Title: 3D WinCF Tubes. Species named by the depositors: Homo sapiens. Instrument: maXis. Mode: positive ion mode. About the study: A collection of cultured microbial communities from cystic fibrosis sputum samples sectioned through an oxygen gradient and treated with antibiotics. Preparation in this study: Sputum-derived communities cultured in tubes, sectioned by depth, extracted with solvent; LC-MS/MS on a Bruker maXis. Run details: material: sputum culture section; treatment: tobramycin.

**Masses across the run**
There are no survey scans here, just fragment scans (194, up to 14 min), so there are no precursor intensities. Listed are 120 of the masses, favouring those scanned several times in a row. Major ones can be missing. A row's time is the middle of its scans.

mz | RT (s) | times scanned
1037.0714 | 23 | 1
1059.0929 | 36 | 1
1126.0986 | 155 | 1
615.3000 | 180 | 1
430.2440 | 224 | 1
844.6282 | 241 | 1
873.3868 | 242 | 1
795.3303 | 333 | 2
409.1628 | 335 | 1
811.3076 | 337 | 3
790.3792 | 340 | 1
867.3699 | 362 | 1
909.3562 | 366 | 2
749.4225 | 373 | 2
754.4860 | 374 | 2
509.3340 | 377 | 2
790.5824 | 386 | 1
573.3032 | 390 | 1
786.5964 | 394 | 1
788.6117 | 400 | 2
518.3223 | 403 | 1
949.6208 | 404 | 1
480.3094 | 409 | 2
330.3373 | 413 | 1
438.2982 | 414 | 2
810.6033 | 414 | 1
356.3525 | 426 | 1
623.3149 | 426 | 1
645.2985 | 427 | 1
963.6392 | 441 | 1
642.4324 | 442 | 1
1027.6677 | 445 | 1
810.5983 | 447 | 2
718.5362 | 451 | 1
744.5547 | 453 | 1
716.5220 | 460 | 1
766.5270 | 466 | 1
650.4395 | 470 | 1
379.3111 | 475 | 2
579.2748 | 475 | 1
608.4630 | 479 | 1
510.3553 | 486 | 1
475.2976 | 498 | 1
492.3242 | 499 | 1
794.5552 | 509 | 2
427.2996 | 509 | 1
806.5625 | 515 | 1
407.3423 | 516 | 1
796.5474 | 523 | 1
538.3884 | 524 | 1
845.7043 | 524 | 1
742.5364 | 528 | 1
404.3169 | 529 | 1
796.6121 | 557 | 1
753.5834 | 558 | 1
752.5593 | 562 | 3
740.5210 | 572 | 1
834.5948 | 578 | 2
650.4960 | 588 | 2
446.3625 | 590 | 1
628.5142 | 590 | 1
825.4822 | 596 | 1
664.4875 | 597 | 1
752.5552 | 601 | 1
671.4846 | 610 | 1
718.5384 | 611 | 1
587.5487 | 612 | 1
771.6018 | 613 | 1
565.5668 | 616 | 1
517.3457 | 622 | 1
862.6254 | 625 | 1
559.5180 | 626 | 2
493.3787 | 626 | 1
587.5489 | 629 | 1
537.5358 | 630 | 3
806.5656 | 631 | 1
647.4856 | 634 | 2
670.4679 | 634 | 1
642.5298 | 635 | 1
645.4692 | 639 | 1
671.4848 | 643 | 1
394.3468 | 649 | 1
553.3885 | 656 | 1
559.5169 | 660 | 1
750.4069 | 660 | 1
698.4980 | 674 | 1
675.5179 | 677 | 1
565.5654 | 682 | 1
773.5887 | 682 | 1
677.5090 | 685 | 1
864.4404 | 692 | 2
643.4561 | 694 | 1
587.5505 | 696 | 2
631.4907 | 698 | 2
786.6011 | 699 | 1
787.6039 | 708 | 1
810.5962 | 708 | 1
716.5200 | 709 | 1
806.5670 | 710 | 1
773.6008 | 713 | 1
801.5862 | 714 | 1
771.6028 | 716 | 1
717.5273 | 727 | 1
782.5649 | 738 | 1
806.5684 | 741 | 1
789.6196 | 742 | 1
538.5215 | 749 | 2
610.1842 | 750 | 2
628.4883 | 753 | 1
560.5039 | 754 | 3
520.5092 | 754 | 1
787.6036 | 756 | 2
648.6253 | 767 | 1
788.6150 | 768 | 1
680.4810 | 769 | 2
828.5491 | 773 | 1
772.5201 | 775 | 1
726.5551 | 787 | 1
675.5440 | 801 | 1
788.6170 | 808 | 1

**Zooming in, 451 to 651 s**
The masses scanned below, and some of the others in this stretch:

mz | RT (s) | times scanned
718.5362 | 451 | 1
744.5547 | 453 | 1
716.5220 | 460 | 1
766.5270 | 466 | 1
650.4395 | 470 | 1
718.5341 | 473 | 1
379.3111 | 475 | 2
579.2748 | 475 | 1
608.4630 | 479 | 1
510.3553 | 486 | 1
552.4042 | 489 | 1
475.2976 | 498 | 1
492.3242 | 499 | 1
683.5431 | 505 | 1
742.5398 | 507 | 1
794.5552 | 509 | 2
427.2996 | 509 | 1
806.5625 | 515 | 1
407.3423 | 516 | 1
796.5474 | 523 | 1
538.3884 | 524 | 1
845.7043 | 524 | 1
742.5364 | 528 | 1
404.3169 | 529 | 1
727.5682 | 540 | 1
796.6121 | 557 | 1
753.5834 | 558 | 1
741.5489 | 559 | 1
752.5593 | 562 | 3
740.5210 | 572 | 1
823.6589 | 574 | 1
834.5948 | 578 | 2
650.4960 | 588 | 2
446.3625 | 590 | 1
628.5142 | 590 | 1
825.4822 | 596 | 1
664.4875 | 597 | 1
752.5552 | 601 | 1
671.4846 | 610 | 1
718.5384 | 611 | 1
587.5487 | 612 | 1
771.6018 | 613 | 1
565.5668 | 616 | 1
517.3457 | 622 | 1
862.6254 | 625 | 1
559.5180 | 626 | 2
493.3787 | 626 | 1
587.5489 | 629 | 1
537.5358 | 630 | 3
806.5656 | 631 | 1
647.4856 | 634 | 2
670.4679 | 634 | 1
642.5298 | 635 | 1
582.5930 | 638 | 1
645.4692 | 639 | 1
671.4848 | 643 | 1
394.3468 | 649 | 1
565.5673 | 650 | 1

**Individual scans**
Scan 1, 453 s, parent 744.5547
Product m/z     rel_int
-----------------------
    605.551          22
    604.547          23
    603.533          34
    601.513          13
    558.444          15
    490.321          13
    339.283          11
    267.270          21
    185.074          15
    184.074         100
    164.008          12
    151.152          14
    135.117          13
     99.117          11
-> Ion formula probably C41H79NO8P+. Class: Glycerophospholipids.
Fragment ions:
  m/z 99.117 C7H15+
  m/z 135.117 C10H15+
  m/z 603.533 C39H71O4+
  m/z 605.551 C39H73O4+

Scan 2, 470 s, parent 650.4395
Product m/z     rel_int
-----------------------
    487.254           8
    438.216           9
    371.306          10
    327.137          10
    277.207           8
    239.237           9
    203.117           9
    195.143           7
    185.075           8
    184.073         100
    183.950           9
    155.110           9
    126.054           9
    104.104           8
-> Likely the lipid PC 25:1;O (C33H64NO9P, [M+H]+).
Fragment ions:
  m/z 126.054 C6H8NO2+
  m/z 239.237 C16H31O+

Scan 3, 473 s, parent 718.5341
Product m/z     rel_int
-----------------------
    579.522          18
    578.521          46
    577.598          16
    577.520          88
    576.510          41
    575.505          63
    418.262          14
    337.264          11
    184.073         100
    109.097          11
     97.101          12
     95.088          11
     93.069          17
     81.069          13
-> Ion formula probably C39H77NO8P+.
Fragment ions:
  m/z 81.069 C6H9+
  m/z 93.069 C7H9+
  m/z 97.101 C7H13+
  m/z 575.505 C37H67O4+
  m/z 576.510 C33H71NO4P+
  m/z 577.520 C37H69O4+
  m/z 578.521 C33H73NO4P+

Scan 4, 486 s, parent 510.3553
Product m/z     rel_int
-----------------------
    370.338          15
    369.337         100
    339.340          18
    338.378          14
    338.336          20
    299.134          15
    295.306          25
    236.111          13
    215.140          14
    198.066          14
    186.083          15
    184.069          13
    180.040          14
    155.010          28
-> Ion formula probably C25H53NO7P+.
Fragment ions:
  m/z 155.010 C3H8O5P+
  m/z 180.040 C5H11NO4P+
  m/z 215.140 C15H19O+
  m/z 338.378 C23H48N+
  m/z 369.337 C23H45O3+

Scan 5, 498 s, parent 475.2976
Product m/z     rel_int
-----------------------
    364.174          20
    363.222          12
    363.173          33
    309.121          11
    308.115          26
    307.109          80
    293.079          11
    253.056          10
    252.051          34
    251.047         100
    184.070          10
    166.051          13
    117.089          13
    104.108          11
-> Ion formula probably C28H44O4P+.
Fragment ions:
  m/z 307.109 C16H20O4P+
  m/z 363.173 C20H28O4P+
Ranked candidates for C28H43O4P [M+H]+:
  CC(C)(C)CC(C)(C)c1ccc(OP(=O)(O)Oc2ccc(C(C)(C)CC(C)(C)C)cc2)cc1: 0.20
  bis(2,4-ditert-butylphenyl) hydrogen phosphate, CC(C)(C)c1ccc(OP(=O)(O)Oc2ccc(C(C)(C)C)cc2C(C)(C)C)c(C(C)(C)C)c1: 0.10
  bis(4-tert-butylphenyl) 2-ethylhexyl phosphate, CCCCC(CC)COP(=O)(Oc1ccc(C(C)(C)C)cc1)Oc1ccc(C(C)(C)C)cc1: 0.05
  none of these: 0.65

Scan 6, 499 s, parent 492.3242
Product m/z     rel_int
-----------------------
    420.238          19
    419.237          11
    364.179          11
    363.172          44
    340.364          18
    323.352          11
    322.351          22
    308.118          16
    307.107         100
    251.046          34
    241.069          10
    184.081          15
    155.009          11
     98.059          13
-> Ion formula probably C28H47NO4P+. This ion alone may not settle the call.
Fragment ions:
  m/z 251.046 C12H12O4P+
  m/z 307.107 C16H20O4P+
  m/z 363.172 C20H28O4P+
  m/z 419.237 C24H36O4P+ (C4H11N lost)

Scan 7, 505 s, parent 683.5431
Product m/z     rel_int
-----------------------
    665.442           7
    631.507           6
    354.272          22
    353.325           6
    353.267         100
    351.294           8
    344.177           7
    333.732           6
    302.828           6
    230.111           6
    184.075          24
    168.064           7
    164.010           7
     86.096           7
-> The ion is C38H76NaO8+. A better scan would help confirm this.
Fragment ions:
  m/z 631.507 C36H71O8+ (C2H5Na lost)

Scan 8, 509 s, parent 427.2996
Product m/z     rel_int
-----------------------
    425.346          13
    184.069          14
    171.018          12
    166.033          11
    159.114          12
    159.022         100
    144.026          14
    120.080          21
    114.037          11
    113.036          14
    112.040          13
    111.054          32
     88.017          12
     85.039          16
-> By mass alone: 85.039 C3H5N2O+.

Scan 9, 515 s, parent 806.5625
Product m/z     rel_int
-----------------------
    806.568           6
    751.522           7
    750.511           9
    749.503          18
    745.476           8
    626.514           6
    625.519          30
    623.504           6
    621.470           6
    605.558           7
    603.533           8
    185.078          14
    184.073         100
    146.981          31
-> Tentatively the lipid PC 38:6 (C46H80NO8P, [M+H]+).
Fragment ions:
  m/z 603.533 C39H71O4+
  m/z 749.503 C43H74O8P+ (C3H7N lost)
  m/z 751.522 C43H76O8P+ (C3H5N lost)
  m/z 806.568 precursor

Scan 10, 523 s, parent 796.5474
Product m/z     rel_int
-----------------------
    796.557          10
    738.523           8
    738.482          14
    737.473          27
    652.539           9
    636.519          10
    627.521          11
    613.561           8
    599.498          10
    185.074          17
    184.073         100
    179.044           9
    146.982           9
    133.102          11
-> Likely the lipid PC 36:5;O (C44H78NO9P, [M+H]+).
Fragment ions:
  m/z 636.519 C38H70NO6+
  m/z 737.473 C41H70O9P+ (C3H9N lost)

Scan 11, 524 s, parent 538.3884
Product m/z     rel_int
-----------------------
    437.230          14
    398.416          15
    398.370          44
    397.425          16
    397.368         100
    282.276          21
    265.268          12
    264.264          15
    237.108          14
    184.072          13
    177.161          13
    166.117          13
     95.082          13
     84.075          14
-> Ion formula probably C27H57NO7P+.

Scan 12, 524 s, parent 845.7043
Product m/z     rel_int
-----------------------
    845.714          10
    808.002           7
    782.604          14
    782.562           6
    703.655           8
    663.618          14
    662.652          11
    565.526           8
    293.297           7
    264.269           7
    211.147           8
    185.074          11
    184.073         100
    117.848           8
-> Tentatively the lipid PC O-40:2 (C48H94NO7P, [M+NH4]+). A better scan would help confirm this.
Fragment ions:
  m/z 211.147 C16H19+
  m/z 264.269 C18H34N+
  m/z 565.526 C35H69N2O3+
  m/z 662.652 C47H84N+

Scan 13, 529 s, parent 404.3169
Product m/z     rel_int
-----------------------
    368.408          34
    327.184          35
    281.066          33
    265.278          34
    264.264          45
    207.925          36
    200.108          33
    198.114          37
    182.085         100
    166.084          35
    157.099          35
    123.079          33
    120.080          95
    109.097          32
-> Ion formula probably C25H42NO3+. A better scan would help confirm this. Much of the strong signal is not assigned to this ion.

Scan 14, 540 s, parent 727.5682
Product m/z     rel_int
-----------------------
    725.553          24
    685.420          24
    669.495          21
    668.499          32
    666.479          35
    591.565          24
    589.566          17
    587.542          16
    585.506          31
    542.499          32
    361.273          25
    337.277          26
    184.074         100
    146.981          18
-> Ion formula probably C41H80N2O6P+. A better scan would help confirm this.
Fragment ions:
  m/z 668.499 C38H71NO6P+ (C3H9N lost)
  m/z 669.495 C37H70N2O6P+ (C4H10 lost)

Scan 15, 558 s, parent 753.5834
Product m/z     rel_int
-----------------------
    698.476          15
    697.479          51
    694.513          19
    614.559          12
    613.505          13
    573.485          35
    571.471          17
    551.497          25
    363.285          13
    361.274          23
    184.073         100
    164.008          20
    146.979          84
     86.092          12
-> Ion formula probably C43H82N2O6P+. A better scan would help confirm this.

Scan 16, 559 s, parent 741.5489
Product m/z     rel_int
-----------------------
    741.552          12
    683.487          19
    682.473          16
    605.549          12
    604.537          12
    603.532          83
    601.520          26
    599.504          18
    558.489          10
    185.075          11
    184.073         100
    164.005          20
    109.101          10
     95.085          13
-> Ion formula probably C41H78N2O7P+.
Fragment ions:
  m/z 95.085 C7H11+
  m/z 109.101 C8H13+
  m/z 682.473 C38H69NO7P+ (C3H9N lost)
  m/z 741.552 precursor

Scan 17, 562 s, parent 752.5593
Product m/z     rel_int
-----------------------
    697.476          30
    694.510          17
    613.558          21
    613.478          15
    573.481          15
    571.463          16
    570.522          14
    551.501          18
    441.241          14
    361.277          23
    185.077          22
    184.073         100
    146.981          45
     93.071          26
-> Ion formula probably C43H79NO7P+. Class: Glycerophospholipids.
Fragment ions:
  m/z 441.241 C23H38O6P+
  m/z 551.501 C35H67O4+
  m/z 570.522 C38H68NO2+
  m/z 613.558 C41H73O3+
  m/z 694.510 C40H73NO6P+ (C3H6O lost)

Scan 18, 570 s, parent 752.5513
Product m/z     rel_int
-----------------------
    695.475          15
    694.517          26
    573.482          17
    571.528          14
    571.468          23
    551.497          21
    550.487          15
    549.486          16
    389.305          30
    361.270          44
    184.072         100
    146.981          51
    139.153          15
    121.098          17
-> Ion formula probably C43H79NO7P+. A better scan would help confirm this.
Fragment ions:
  m/z 361.270 C23H37O3+
  m/z 389.305 C25H41O3+
  m/z 549.486 C35H65O4+
  m/z 571.468 C37H63O4+
  m/z 694.517 C40H73NO6P+ (C3H6O lost)

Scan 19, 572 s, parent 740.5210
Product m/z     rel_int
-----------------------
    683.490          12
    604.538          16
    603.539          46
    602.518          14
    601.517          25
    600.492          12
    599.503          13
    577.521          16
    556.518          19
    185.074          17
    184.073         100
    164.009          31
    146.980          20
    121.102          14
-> Ion formula probably C41H75NO8P+. Class: Glycerophospholipids.
Fragment ions:
  m/z 164.009 C4H7NO4P+
  m/z 599.503 C39H67O4+
  m/z 601.517 C39H69O4+

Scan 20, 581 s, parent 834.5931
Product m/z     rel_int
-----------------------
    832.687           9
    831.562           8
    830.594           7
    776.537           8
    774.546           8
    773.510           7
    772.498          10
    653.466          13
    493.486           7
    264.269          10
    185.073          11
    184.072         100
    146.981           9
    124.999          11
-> Tentatively the lipid PC 40:6 (C48H84NO8P, [M+H]+).
Fragment ions:
  m/z 124.999 C2H6O4P+
  m/z 264.269 C18H34N+
  m/z 774.546 C45H77NO7P+ (C3H8O lost)

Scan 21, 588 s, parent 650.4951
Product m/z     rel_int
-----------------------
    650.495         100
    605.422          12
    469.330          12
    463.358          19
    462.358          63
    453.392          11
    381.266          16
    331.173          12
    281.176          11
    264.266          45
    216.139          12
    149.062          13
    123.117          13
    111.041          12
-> Ion formula probably C36H69NNaO7+. This ion alone may not settle the call.

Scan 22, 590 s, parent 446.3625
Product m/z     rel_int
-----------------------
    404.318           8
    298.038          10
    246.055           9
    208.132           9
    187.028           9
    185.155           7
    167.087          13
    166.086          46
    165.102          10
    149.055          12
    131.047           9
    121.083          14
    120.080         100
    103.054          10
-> Ion C28H48NO3+, likely [M+H]+ of C28H47NO3; structure open. Class: Carboxylic acids and derivatives.
Fragment ions:
  m/z 103.054 C8H7+
  m/z 120.080 C8H10N+
  m/z 131.047 C9H7O+
  m/z 166.086 C9H12NO2+
  m/z 208.132 C12H18NO2+
Ranked candidates for C28H47NO3 [M+H]+:
  2-(nonadecanoylamino)-3-phenylpropanoic acid, CCCCCCCCCCCCCCCCCCC(=O)NC(Cc1ccccc1)C(=O)O (in silico): 0.08
  methyl (2S)-2-(octadecanoylamino)-3-phenylpropanoate, CCCCCCCCCCCCCCCCCC(=O)NC(Cc1ccccc1)C(=O)OC (in silico): 0.03
  none of these: 0.89

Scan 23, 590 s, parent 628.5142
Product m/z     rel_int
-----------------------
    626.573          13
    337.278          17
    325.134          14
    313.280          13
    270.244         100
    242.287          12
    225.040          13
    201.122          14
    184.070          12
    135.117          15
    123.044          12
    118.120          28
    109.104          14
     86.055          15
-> Ion formula probably C36H70NO7+.

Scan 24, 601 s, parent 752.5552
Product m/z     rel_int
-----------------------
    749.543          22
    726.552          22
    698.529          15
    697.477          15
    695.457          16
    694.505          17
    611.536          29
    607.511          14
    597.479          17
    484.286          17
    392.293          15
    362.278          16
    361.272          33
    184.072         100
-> Ion formula probably C43H79NO7P+.
Fragment ions:
  m/z 361.272 C23H37O3+
  m/z 362.278 C19H41NO3P+
  m/z 597.479 C32H70O7P+
  m/z 607.511 C41H67O3+
  m/z 611.536 C41H71O3+

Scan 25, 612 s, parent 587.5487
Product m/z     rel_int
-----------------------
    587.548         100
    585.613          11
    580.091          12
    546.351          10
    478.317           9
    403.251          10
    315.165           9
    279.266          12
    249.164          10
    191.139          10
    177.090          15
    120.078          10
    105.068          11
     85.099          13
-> The ion is C36H72N2NaO2+. This ion alone may not settle the call.

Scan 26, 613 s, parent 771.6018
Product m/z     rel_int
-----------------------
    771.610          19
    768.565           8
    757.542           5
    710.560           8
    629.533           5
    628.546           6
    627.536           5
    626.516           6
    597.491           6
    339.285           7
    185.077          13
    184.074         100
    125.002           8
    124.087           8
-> Ion formula probably C43H84N2O7P+.
Fragment ions:
  m/z 339.285 C21H39O3+
  m/z 597.491 C31H70N2O6P+

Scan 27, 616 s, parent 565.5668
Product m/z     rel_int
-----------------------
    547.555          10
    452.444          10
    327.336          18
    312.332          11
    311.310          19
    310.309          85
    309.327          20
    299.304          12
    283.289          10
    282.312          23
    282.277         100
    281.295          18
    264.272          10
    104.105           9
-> Ion formula probably C36H73N2O2+.
Fragment ions:
  m/z 281.295 C18H37N2+
  m/z 282.277 C18H36NO+
  m/z 282.312 C19H40N+
  m/z 299.304 C18H39N2O+
  m/z 309.327 C20H41N2+
  m/z 310.309 C20H40NO+
  m/z 327.336 C20H43N2O+
  m/z 452.444 C29H58NO2+
  m/z 547.555 C36H71N2O+ (H2O lost)
Ranked candidates for C36H72N2O2 [M+H]+:
  N-[2-(hexadecanoylamino)ethyl]octadecanamide, CCCCCCCCCCCCCCCCCC(=O)NCCNC(=O)CCCCCCCCCCCCCCC: 0.29
  N-[4-(hexadecanoylamino)butyl]hexadecanamide, CCCCCCCCCCCCCCCC(=O)NCCCCNC(=O)CCCCCCCCCCCCCCC: 0.09
  none of these: 0.62

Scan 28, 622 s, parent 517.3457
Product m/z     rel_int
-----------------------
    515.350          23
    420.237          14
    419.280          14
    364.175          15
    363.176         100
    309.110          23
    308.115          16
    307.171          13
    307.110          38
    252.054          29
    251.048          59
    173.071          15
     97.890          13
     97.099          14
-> The ion is C31H50O4P+. A better scan would help confirm this. Much of the strong signal is not assigned to this ion.

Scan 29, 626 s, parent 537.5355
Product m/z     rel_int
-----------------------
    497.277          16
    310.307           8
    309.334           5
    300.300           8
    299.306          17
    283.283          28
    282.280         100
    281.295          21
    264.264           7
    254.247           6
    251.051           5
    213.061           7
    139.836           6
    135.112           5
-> Ion formula probably C34H69N2O2+.
Fragment ions:
  m/z 135.112 C5H15N2O2+
  m/z 254.247 C16H32NO+
  m/z 281.295 C18H37N2+
  m/z 282.280 C18H36NO+
  m/z 299.306 C18H39N2O+
  m/z 310.307 C20H40NO+
Ranked candidates for C34H68N2O2 [M+H]+:
  N-[2-(hexadecanoylamino)ethyl]hexadecanamide, CCCCCCCCCCCCCCCC(=O)NCCNC(=O)CCCCCCCCCCCCCCC: 0.29
  none of these: 0.71

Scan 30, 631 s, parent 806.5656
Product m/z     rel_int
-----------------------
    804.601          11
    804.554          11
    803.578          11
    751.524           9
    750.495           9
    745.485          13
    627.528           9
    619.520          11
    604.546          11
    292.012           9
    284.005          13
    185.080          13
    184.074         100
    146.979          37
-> Likely the lipid PC 38:6 (C46H80NO8P, [M+H]+).
Fragment ions:
  m/z 619.520 C39H72O3P+
  m/z 751.524 C43H76O8P+ (C3H5N lost)

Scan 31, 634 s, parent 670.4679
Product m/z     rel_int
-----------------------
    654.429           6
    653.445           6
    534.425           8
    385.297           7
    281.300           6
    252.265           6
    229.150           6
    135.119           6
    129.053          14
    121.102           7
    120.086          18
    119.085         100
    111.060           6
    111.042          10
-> Ion formula probably C40H64NO7+.
Fragment ions:
  m/z 119.085 C9H11+
  m/z 129.053 C6H9O3+
  m/z 654.429 C39H60NO7+ (CH4 lost)

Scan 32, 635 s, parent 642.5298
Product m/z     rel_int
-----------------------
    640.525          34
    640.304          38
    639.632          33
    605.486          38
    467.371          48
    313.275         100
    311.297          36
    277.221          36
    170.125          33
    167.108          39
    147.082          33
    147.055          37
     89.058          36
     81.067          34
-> Ion formula probably C37H72NO7+. The call may need more than this one scan.

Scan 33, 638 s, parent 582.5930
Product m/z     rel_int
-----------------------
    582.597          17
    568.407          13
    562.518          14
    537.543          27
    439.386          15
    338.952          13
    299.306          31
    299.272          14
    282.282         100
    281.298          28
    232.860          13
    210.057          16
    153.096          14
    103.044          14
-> The ion is C36H76N3O2+. This ion alone may not settle the call.

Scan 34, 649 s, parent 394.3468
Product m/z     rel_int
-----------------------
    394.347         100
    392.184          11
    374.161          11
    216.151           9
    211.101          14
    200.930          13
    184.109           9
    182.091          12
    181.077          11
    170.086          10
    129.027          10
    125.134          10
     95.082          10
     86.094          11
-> Ion formula probably C28H44N+. A better scan would help confirm this.

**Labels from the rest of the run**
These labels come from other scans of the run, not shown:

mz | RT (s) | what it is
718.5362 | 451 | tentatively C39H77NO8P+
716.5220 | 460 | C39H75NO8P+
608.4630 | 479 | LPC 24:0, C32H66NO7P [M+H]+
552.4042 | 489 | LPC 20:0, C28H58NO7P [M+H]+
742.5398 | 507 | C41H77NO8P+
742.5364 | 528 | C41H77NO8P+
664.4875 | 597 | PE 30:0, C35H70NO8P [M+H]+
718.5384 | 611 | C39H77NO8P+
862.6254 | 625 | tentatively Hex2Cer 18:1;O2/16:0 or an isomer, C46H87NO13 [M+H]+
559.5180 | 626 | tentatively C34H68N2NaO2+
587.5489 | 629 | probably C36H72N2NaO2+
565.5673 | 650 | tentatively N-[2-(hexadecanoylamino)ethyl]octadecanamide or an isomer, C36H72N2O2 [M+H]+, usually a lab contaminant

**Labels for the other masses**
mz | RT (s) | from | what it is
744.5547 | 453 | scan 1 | tentatively C41H79NO8P+
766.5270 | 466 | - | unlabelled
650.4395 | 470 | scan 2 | likely PC 25:1;O, C33H64NO9P [M+H]+
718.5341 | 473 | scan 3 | tentatively C39H77NO8P+
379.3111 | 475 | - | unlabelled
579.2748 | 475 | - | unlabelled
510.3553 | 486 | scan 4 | tentatively C25H53NO7P+
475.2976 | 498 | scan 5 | tentatively C28H44O4P+
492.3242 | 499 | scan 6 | tentatively C28H47NO4P+
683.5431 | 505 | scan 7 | probably C38H76NaO8+
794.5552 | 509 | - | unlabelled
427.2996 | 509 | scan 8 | unlabelled
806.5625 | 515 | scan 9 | tentatively PC 38:6, C46H80NO8P [M+H]+
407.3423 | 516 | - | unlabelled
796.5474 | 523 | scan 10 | likely PC 36:5;O, C44H78NO9P [M+H]+
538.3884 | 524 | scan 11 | tentatively C27H57NO7P+
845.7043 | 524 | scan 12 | tentatively PC O-40:2, C48H94NO7P [M+NH4]+
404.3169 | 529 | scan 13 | tentatively C25H42NO3+ (the spectrum may be mixed)
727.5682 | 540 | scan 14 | tentatively C41H80N2O6P+
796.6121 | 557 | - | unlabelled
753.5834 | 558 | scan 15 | tentatively C43H82N2O6P+
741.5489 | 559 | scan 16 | tentatively C41H78N2O7P+
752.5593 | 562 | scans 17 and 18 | tentatively C43H79NO7P+
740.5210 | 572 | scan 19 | tentatively C41H75NO8P+
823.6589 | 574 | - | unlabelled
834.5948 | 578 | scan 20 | tentatively PC 40:6, C48H84NO8P [M+H]+
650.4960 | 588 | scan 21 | tentatively C36H69NNaO7+
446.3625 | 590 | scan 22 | probably C28H47NO3 [M+H]+
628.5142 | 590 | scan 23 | tentatively C36H70NO7+
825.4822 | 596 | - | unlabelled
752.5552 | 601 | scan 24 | tentatively C43H79NO7P+
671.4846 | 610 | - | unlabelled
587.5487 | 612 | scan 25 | probably C36H72N2NaO2+
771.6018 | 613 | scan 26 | tentatively C43H84N2O7P+
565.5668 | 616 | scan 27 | tentatively C36H73N2O2+
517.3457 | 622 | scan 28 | probably C31H50O4P+ (the spectrum may be mixed)
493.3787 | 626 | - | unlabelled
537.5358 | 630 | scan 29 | tentatively C34H69N2O2+
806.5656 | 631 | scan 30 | likely PC 38:6, C46H80NO8P [M+H]+
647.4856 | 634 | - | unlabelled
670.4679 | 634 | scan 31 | tentatively C40H64NO7+
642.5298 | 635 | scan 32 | tentatively C37H72NO7+
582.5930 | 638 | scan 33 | probably C36H76N3O2+
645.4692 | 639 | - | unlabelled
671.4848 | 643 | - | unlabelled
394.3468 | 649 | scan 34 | tentatively C28H44N+